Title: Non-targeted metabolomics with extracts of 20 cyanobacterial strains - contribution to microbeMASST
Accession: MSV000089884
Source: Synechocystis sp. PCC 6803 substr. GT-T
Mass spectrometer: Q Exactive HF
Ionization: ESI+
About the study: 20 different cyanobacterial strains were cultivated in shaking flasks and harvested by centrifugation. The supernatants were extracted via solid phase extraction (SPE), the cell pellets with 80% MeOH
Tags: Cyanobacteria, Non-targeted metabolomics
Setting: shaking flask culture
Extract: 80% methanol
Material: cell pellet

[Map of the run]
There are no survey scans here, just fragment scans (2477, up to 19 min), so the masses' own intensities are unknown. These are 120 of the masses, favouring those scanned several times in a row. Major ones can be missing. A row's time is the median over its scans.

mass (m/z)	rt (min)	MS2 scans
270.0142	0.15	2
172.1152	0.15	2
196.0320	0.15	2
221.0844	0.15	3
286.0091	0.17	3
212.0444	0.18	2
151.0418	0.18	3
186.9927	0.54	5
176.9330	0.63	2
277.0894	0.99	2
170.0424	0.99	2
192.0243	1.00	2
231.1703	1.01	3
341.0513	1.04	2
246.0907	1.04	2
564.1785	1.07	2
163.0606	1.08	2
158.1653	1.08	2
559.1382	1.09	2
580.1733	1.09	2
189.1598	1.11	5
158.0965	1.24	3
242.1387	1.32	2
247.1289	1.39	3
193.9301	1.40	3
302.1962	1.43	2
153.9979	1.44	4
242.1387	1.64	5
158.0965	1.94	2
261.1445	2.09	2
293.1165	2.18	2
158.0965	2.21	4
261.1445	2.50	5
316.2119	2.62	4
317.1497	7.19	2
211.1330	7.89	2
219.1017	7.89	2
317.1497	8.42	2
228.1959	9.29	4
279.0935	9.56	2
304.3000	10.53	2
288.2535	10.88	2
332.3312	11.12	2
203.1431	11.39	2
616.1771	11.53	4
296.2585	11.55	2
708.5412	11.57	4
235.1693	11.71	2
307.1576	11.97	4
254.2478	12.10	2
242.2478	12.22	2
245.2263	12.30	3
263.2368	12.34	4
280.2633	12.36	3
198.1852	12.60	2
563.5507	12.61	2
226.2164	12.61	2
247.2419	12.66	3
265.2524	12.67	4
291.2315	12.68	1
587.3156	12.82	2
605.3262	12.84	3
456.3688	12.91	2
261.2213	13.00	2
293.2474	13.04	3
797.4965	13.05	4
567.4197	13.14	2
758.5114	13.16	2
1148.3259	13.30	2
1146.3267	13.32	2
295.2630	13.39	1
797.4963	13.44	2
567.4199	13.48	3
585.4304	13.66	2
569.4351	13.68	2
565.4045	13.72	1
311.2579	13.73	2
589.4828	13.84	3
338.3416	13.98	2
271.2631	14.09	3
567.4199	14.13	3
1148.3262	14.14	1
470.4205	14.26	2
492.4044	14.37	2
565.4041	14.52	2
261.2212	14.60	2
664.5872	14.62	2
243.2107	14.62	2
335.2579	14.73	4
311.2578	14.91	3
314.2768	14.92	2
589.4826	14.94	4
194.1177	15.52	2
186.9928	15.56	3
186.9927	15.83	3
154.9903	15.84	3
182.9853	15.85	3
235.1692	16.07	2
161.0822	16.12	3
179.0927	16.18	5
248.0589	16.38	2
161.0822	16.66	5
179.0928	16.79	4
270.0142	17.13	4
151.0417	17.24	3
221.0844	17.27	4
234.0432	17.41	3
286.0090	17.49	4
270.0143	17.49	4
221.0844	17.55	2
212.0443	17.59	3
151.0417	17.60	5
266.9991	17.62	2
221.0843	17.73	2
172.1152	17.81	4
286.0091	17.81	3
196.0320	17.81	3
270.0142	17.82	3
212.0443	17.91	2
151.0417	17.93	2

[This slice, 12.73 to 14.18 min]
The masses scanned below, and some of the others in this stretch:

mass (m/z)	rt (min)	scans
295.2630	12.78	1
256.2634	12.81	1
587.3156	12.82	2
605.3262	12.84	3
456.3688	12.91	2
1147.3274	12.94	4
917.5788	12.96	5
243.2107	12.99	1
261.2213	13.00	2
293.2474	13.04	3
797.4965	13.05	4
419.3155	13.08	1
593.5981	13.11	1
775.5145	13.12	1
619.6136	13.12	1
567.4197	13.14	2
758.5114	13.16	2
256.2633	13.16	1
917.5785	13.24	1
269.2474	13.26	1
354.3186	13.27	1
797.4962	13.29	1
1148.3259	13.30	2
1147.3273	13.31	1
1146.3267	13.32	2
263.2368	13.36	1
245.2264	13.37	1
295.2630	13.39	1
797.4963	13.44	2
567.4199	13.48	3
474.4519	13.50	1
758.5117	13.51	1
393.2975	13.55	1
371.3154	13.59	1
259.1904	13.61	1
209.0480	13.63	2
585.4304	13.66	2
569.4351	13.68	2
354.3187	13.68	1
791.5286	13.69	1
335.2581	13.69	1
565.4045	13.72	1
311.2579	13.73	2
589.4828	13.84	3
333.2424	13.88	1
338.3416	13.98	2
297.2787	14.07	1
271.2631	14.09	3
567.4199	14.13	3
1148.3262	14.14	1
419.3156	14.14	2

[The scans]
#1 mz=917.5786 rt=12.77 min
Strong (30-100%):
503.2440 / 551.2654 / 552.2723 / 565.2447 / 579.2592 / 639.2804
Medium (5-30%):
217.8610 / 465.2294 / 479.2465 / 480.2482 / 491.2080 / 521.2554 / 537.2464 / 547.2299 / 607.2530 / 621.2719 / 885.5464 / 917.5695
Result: Tentative composition C56H77N4O7+.
Fragment ions: 621.2719: C36H37N4O6+; 565.2447: C33H33N4O5+; 552.2723: C30H38N3O7+; 551.2654: C33H35N4O4+; 479.2465: C30H31N4O2+
Candidates for C56H76N4O7 [M+H]+, with the chance of each: C=Cc1c(C)c2cc3nc(c4c5nc(cc6[nH]c(cc1[nH]2)c(C)c6CC)C(C)=C5C(=O)OC4(OC)C(=O)OC)C(CCC(=O)OCC=C(C)CCCC(C)CCCC(C)CCCC(C)C)C3C: 0.27; C=Cc1c2[nH]c(c1C)C=C1N=C(C(=C(O)C(=O)OC)C3=NC(=CC4=NC(=C2)C(C)=C4CC)C(C)=C3C(=O)OC)C(CCC(=O)OCC=C(C)CCCC(C)CCCC(C)CCCC(C)C)C1C: 0.04; not listed: 0.69

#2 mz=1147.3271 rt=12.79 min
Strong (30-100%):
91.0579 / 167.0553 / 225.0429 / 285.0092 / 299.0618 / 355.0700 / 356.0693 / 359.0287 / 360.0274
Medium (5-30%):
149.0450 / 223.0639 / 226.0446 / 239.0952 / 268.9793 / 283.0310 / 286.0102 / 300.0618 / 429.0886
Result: Likely siloxane background ion.

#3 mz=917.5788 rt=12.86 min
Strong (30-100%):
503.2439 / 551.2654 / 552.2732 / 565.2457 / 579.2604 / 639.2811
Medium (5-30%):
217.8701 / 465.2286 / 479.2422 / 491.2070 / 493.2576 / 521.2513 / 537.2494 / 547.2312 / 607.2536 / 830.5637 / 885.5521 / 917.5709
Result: Tentative composition C56H77N4O7+.
Fragment ions: 917.5709: C56H77N4O7+ precursor; 885.5521: C55H73N4O6+ (loss of CH4O); 639.2811: C36H39N4O7+; 579.2604: C34H35N4O5+; 565.2457: C33H33N4O5+; 552.2732: C30H38N3O7+; 551.2654: C33H35N4O4+; 547.2312: C30H33N3O7+•; 537.2494: C32H33N4O4+; 491.2070: C29H31O7+; 479.2422: C27H33N3O5+•
Candidates for C56H76N4O7 [M+H]+, with the chance of each: C=Cc1c(C)c2cc3nc(c4c5nc(cc6[nH]c(cc1[nH]2)c(C)c6CC)C(C)=C5C(=O)OC4(OC)C(=O)OC)C(CCC(=O)OCC=C(C)CCCC(C)CCCC(C)CCCC(C)C)C3C: 0.27; C=Cc1c2[nH]c(c1C)C=C1N=C(C(=C(O)C(=O)OC)C3=NC(=CC4=NC(=C2)C(C)=C4CC)C(C)=C3C(=O)OC)C(CCC(=O)OCC=C(C)CCCC(C)CCCC(C)CCCC(C)C)C1C: 0.04; not listed: 0.69

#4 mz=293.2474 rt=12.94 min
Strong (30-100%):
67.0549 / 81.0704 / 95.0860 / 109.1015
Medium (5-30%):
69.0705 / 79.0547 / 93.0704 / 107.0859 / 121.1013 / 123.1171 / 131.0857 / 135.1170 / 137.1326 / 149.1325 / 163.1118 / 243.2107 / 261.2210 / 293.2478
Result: Tentatively the lipid FA 18:3 methyl ester (C19H32O2, [M+H]+).
Fragment ions: 293.2478: C19H33O2+ precursor; 243.2107: C18H27+; 163.1118: C11H15O+ (loss of C8H18O); 149.1325: C11H17+ (loss of C8H16O2); 137.1326: C10H17+ (loss of C9H16O2); 135.1170: C10H15+ (loss of C9H18O2); 131.0857: C10H11+; 123.1171: C9H15+ (loss of C10H18O2); 121.1013: C9H13+ (loss of C10H20O2); 109.1015: C8H13+ (loss of C11H20O2); 107.0859: C8H11+ (loss of C11H22O2); 95.0860: C7H11+ (loss of C12H22O2); 93.0704: C7H9+; 81.0704: C6H9+; 79.0547: C6H7+; 69.0705: C5H9+; 67.0549: C5H7+

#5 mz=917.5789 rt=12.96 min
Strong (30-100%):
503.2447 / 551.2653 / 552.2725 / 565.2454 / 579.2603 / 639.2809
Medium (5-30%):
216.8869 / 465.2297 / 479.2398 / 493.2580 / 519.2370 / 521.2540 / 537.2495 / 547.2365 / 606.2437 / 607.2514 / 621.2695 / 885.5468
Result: Tentative composition C56H77N4O7+.
Fragment ions: 639.2809: C36H39N4O7+; 579.2603: C34H35N4O5+; 565.2454: C33H33N4O5+; 552.2725: C30H38N3O7+; 551.2653: C33H35N4O4+; 547.2365: C33H31N4O4+; 537.2495: C32H33N4O4+; 521.2540: C31H37O7+; 479.2398: C36H31O+
Candidates for C56H76N4O7 [M+H]+, with the chance of each: C=Cc1c(C)c2cc3nc(c4c5nc(cc6[nH]c(cc1[nH]2)c(C)c6CC)C(C)=C5C(=O)OC4(OC)C(=O)OC)C(CCC(=O)OCC=C(C)CCCC(C)CCCC(C)CCCC(C)C)C3C: 0.27; C=Cc1c2[nH]c(c1C)C=C1N=C(C(=C(O)C(=O)OC)C3=NC(=CC4=NC(=C2)C(C)=C4CC)C(C)=C3C(=O)OC)C(CCC(=O)OCC=C(C)CCCC(C)CCCC(C)CCCC(C)C)C1C: 0.04; not listed: 0.69

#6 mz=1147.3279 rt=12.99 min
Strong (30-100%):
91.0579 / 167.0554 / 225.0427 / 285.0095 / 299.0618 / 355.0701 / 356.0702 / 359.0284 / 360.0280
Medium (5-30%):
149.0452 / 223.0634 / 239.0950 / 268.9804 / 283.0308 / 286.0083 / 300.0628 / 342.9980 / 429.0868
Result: Likely siloxane background ion.

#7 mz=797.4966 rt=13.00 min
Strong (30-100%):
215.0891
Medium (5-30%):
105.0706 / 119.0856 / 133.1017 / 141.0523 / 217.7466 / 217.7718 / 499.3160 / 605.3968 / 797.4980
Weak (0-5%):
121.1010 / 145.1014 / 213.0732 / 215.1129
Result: Small ions: 133.1017 C10H13+, 119.0856 C9H11+, 105.0706 C8H9+. No formula scored well. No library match.

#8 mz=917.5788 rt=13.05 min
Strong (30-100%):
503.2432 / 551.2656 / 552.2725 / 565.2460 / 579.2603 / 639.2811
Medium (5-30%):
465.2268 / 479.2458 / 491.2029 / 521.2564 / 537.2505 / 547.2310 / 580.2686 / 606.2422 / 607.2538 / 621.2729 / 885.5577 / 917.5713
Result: Tentative composition C56H77N4O7+.
Fragment ions: 917.5713: C56H77N4O7+ precursor; 885.5577: C55H73N4O6+ (loss of CH4O); 639.2811: C36H39N4O7+; 621.2729: C36H37N4O6+; 579.2603: C34H35N4O5+; 565.2460: C33H33N4O5+; 552.2725: C30H38N3O7+; 551.2656: C33H35N4O4+; 537.2505: C32H33N4O4+; 503.2432: C31H35O6+; 491.2029: C36H27O2+; 465.2268: C26H31N3O5+•
Candidates for C56H76N4O7 [M+H]+, with the chance of each: C=Cc1c(C)c2cc3nc(c4c5nc(cc6[nH]c(cc1[nH]2)c(C)c6CC)C(C)=C5C(=O)OC4(OC)C(=O)OC)C(CCC(=O)OCC=C(C)CCCC(C)CCCC(C)CCCC(C)C)C3C: 0.27; C=Cc1c2[nH]c(c1C)C=C1N=C(C(=C(O)C(=O)OC)C3=NC(=CC4=NC(=C2)C(C)=C4CC)C(C)=C3C(=O)OC)C(CCC(=O)OCC=C(C)CCCC(C)CCCC(C)CCCC(C)C)C1C: 0.04; not listed: 0.69

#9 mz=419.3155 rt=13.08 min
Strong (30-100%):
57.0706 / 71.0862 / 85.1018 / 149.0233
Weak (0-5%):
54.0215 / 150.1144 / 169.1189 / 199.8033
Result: Formula candidates: C26H43O4+, score 0.80. If right, neutral C26H42O4, [M+H]+. If C26H43O4+: fragment formulas: 149.0233 C8H5O3+, 85.1018 C6H13+, 71.0862 C5H11+, 57.0706 C4H9+. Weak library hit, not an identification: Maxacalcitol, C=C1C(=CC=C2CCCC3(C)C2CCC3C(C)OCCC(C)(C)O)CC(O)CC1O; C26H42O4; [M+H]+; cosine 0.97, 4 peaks.

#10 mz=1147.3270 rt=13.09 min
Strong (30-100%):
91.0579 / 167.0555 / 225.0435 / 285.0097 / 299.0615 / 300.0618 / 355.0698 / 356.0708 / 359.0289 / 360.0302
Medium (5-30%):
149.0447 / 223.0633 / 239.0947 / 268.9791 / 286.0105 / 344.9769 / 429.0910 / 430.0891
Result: Likely siloxane background ion.

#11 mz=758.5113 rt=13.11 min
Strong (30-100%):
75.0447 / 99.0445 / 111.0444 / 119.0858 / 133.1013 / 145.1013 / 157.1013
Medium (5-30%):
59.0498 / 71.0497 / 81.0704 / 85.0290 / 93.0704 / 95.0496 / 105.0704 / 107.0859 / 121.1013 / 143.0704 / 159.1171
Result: Small ions: 159.1171 C12H15+, 157.1013 C12H13+, 145.1013 C11H13+, 143.0704 C7H11O3+, 133.1013 C10H13+, 121.1013 C9H13+, 119.0858 C9H11+, 111.0444 C6H7O2+, 107.0859 C8H11+, 105.0704 C8H9+, 99.0445 C5H7O2+, 95.0496 C6H7O+, 93.0704 C7H9+, 85.0290 C4H5O2+, 81.0704 C6H9+, 75.0447 C3H7O2+, 71.0497 C4H7O+, 59.0498 C3H7O+. Formula candidates: C44H73NO7P+, score 0.37. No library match.

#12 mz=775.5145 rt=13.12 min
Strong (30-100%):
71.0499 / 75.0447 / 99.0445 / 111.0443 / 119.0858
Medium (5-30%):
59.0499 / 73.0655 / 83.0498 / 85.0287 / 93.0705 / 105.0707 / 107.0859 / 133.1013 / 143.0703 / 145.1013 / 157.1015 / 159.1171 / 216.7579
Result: Small ions: 159.1171 C12H15+, 157.1015 C12H13+, 145.1013 C11H13+, 143.0703 C7H11O3+, 133.1013 C10H13+, 119.0858 C9H11+, 111.0443 C6H7O2+, 107.0859 C8H11+, 105.0707 C8H9+, 99.0445 C5H7O2+, 93.0705 C7H9+, 85.0287 C4H5O2+, 83.0498 C5H7O+, 75.0447 C3H7O2+, 73.0655 C4H9O+, 71.0499 C4H7O+, 59.0499 C3H7O+. No formula scored well. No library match.

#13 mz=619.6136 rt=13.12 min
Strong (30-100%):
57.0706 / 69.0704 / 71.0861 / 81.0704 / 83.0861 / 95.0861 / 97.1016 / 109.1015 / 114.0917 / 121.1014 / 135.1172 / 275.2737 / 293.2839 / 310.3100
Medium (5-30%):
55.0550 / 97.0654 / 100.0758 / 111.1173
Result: The ion is C40H79N2O2+.
Fragment ions: 293.2839: C20H37O+; 275.2737: C20H35+; 135.1172: C10H15+; 121.1014: C9H13+; 114.0917: C6H12NO+; 111.1173: C8H15+; 109.1015: C8H13+; 100.0758: C5H10NO+; 97.1016: C7H13+; 97.0654: C6H9O+; 95.0861: C7H11+; 83.0861: C6H11+; 81.0704: C6H9+; 71.0861: C5H11+; 69.0704: C5H9+; 57.0706: C4H9+; 55.0550: C4H7+

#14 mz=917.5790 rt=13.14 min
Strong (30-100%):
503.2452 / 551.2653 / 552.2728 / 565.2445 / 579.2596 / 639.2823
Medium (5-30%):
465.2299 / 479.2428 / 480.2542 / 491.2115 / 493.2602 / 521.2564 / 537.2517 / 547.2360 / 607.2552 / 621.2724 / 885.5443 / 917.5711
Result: Tentative composition C56H77N4O7+.
Fragment ions: 917.5711: C56H77N4O7+ precursor; 639.2823: C36H39N4O7+; 621.2724: C36H37N4O6+; 607.2552: C35H35N4O6+; 565.2445: C33H33N4O5+; 552.2728: C30H38N3O7+; 551.2653: C33H35N4O4+; 547.2360: C33H31N4O4+; 537.2517: C32H33N4O4+; 491.2115: C35H27N2O+; 480.2542: C32H34NO3+
Candidates for C56H76N4O7 [M+H]+, with the chance of each: C=Cc1c(C)c2cc3nc(c4c5nc(cc6[nH]c(cc1[nH]2)c(C)c6CC)C(C)=C5C(=O)OC4(OC)C(=O)OC)C(CCC(=O)OCC=C(C)CCCC(C)CCCC(C)CCCC(C)C)C3C: 0.27; C=Cc1c2[nH]c(c1C)C=C1N=C(C(=C(O)C(=O)OC)C3=NC(=CC4=NC(=C2)C(C)=C4CC)C(C)=C3C(=O)OC)C(CCC(=O)OCC=C(C)CCCC(C)CCCC(C)CCCC(C)C)C1C: 0.04; not listed: 0.69

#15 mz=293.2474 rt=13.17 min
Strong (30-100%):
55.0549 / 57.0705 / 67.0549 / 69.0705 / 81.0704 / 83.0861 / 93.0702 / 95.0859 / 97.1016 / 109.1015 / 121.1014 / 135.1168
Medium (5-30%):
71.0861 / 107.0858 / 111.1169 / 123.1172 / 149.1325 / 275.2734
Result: Tentatively the lipid FA 18:3 methyl ester (C19H32O2, [M+H]+).
Fragment ions: 149.1325: C11H17+ (loss of C8H16O2); 135.1168: C10H15+ (loss of C9H18O2); 123.1172: C9H15+ (loss of C10H18O2); 121.1014: C9H13+ (loss of C10H20O2); 111.1169: C8H15+ (loss of C11H18O2); 109.1015: C8H13+ (loss of C11H20O2); 107.0858: C8H11+ (loss of C11H22O2); 97.1016: C7H13+ (loss of C12H20O2); 95.0859: C7H11+ (loss of C12H22O2); 93.0702: C7H9+; 83.0861: C6H11+; 81.0704: C6H9+; 71.0861: C5H11+; 69.0705: C5H9+; 67.0549: C5H7+; 57.0705: C4H9+; 55.0549: C4H7+

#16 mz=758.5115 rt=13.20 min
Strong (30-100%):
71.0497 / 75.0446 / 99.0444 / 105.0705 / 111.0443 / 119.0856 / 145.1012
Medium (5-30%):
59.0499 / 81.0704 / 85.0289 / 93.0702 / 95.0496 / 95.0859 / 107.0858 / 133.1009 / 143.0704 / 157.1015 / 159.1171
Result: Small ions: 159.1171 C12H15+, 157.1015 C12H13+, 145.1012 C11H13+, 143.0704 C7H11O3+, 119.0856 C9H11+, 111.0443 C6H7O2+, 107.0858 C8H11+, 105.0705 C8H9+, 99.0444 C5H7O2+, 95.0859 C7H11+, 95.0496 C6H7O+, 93.0702 C7H9+, 85.0289 C4H5O2+, 81.0704 C6H9+, 75.0446 C3H7O2+, 71.0497 C4H7O+, 59.0499 C3H7O+. No formula scored well. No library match.

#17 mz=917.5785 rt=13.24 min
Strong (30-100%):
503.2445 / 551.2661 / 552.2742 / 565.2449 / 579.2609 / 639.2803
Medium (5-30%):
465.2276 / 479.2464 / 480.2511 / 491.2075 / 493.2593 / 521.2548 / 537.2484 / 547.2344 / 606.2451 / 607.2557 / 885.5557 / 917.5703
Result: Tentative composition C56H77N4O7+.
Fragment ions: 917.5703: C56H77N4O7+ precursor; 885.5557: C55H73N4O6+ (loss of CH4O); 607.2557: C35H35N4O6+; 579.2609: C34H35N4O5+; 565.2449: C33H33N4O5+; 551.2661: C33H35N4O4+; 547.2344: C33H31N4O4+; 537.2484: C29H35N3O7+•; 493.2593: C30H37O6+; 479.2464: C30H31N4O2+; 465.2276: C28H33O6+
Candidates for C56H76N4O7 [M+H]+, with the chance of each: C=Cc1c(C)c2cc3nc(c4c5nc(cc6[nH]c(cc1[nH]2)c(C)c6CC)C(C)=C5C(=O)OC4(OC)C(=O)OC)C(CCC(=O)OCC=C(C)CCCC(C)CCCC(C)CCCC(C)C)C3C: 0.27; C=Cc1c2[nH]c(c1C)C=C1N=C(C(=C(O)C(=O)OC)C3=NC(=CC4=NC(=C2)C(C)=C4CC)C(C)=C3C(=O)OC)C(CCC(=O)OCC=C(C)CCCC(C)CCCC(C)CCCC(C)C)C1C: 0.04; not listed: 0.69

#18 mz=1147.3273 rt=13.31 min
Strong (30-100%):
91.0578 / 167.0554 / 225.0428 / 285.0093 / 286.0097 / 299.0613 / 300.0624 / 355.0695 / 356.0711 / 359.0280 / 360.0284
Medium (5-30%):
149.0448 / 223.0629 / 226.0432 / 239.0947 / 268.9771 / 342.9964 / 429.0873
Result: Likely siloxane background ion.

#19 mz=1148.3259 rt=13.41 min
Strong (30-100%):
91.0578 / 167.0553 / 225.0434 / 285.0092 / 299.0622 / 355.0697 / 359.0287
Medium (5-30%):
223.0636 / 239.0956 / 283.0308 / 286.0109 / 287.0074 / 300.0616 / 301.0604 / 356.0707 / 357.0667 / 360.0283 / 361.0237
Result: Likely siloxane background ion.

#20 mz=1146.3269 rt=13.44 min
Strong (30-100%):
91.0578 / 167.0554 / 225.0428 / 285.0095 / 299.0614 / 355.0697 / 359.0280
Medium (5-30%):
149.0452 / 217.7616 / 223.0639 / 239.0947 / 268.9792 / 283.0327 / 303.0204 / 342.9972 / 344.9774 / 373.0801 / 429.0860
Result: Likely siloxane background ion.

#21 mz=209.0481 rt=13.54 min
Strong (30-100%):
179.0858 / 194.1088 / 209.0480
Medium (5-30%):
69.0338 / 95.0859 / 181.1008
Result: Small ions: 69.0338 C4H5O+. No formula scored well. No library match.

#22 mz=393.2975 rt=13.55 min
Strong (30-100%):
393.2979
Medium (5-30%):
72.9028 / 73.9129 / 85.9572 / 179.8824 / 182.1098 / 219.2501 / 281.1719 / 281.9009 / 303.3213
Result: The ion is C22H42NaO4+. Another ion of the same compound would help confirm this.

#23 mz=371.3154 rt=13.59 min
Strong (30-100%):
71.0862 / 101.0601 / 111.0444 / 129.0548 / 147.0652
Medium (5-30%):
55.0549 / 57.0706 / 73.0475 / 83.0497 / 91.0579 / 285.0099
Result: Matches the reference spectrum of Di(2-ethylhexyl) adipate. Formula C22H42O4, ion [M+H]+, structure CCCCC(CC)COC(=O)CCCCC(=O)OCC(CC)CCCC.
Fragment ions: 147.0652: C6H11O4+; 129.0548: C6H9O3+; 111.0444: C6H7O2+; 101.0601: C5H9O2+; 83.0497: C5H7O+; 71.0862: C5H11+; 57.0706: C4H9+ (*CCCC); 55.0549: C4H7+

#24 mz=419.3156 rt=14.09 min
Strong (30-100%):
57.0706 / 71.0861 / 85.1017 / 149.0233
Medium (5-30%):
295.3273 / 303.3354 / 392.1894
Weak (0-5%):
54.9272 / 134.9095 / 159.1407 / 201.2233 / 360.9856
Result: Formula candidates: C26H43O4+, score 0.90. If right, neutral C26H42O4, [M+H]+. If C26H43O4+: fragment formulas: 149.0233 C8H5O3+, 85.1017 C6H13+, 71.0861 C5H11+, 57.0706 C4H9+. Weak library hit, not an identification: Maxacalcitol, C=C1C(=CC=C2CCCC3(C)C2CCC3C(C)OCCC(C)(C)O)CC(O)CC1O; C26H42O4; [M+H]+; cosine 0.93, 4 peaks.

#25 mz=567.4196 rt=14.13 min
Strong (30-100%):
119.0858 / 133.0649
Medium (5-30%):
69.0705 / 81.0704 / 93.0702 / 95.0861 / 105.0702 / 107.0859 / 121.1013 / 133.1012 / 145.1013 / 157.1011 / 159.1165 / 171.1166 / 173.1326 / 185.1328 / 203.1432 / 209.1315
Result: C40H55O2+; most likely C40H54O2 as [M+H]+. No structure assigned. Likely class: Prenol lipids.
Fragment ions: 203.1432: C14H19O+; 185.1328: C14H17+; 173.1326: C13H17+; 171.1166: C13H15+; 159.1165: C12H15+; 157.1011: C12H13+; 145.1013: C11H13+; 133.1012: C10H13+; 133.0649: C9H9O+; 121.1013: C9H13+; 119.0858: C9H11+; 107.0859: C8H11+; 105.0702: C8H9+; 95.0861: C7H11+; 93.0702: C7H9+; 81.0704: C6H9+; 69.0705: C5H9+
Candidates for C40H54O2 [M+H]+, with the chance of each: 3'-Hydroxyechinenone, CC(C=CC=C(C)C=CC1=C(C)CC(O)CC1(C)C)=CC=CC=C(C)C=CC=C(C)C=CC1=C(C)C(=O)CCC1(C)C: 0.17; 4'-hydroxyechinenone, CC(C=CC=C(C)C=CC1=C(C)C(=O)CCC1(C)C)=CC=CC=C(C)C=CC=C(C)C=CC1=C(C)C(O)CCC1(C)C: 0.10; CC(C=CC=C(C)C=CC1=C(C)C(=O)CCC1(C)C)=CC=CC=C(C)C=CC=C(C)C=CC1=C(C)CCC(O)C1(C)C: 0.04; not listed: 0.69

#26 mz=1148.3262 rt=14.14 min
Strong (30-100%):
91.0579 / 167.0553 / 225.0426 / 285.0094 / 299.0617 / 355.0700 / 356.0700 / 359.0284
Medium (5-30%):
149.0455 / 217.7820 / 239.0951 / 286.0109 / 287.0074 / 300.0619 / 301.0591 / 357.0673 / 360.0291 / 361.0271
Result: Likely siloxane background ion.

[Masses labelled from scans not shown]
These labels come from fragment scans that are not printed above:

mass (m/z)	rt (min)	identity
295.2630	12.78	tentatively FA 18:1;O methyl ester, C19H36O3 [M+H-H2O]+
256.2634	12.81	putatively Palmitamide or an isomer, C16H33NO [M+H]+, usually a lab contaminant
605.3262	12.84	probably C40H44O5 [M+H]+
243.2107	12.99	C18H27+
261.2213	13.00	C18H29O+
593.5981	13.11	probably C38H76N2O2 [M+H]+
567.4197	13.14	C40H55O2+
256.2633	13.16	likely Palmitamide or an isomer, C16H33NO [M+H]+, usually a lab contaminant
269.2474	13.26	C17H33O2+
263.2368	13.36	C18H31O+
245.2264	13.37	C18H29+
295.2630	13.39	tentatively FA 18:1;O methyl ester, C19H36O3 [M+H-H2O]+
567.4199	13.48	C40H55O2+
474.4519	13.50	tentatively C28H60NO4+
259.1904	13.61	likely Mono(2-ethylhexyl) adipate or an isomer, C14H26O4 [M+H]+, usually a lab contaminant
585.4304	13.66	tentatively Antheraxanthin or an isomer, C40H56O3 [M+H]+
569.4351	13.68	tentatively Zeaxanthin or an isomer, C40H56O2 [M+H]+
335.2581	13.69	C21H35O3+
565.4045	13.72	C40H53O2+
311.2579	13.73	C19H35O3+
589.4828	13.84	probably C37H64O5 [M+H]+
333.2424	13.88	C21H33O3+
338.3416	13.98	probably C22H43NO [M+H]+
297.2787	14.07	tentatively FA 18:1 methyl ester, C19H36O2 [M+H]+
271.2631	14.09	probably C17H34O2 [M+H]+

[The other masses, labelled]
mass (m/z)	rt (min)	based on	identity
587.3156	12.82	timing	probably [M+H-H2O]+ of the molecule that gives 605.3262 (C40H44O5)
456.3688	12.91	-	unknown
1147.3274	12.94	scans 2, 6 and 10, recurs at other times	probably a siloxane background ion (perhaps background, or a peak's tail)
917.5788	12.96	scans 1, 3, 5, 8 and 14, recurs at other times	tentatively C56H77N4O7+ (perhaps background, or a peak's tail)
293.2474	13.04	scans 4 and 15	tentatively FA 18:3 methyl ester, C19H32O2 [M+H]+
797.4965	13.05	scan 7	unknown
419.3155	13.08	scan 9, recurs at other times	unknown (perhaps background, or a peak's tail)
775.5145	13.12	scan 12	unknown
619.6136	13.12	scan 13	C40H79N2O2+
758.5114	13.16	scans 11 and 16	unknown
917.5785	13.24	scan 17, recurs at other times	tentatively C56H77N4O7+ (perhaps background, or a peak's tail)
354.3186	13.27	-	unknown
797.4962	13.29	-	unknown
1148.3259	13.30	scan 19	probably a siloxane background ion
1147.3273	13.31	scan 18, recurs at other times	probably a siloxane background ion (perhaps background, or a peak's tail)
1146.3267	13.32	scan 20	probably a siloxane background ion
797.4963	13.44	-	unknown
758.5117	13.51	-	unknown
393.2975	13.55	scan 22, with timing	probably [M+Na]+ of the molecule that gives 371.3154 (putatively Di(2-ethylhexyl) adipate), usually a lab contaminant
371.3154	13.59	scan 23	putatively Di(2-ethylhexyl) adipate, C22H42O4 [M+H]+, usually a lab contaminant
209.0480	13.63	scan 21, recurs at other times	unknown (perhaps background, or a peak's tail)
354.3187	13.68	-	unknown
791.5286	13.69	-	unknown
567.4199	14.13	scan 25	probably C40H54O2 [M+H]+
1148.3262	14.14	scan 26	probably a siloxane background ion
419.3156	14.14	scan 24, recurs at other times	unknown (perhaps background, or a peak's tail)

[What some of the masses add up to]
- At 12.84 min, 2 masses probably come from one molecule, C40H44O5: 605.3262 [M+H]+ and 587.3156 [M+H-H2O]+.
- At 13.59 min, 2 masses probably come from one molecule, putatively Di(2-ethylhexyl) adipate (C22H42O4), usually a lab contaminant: 371.3154 [M+H]+ and 393.2975 [M+Na]+.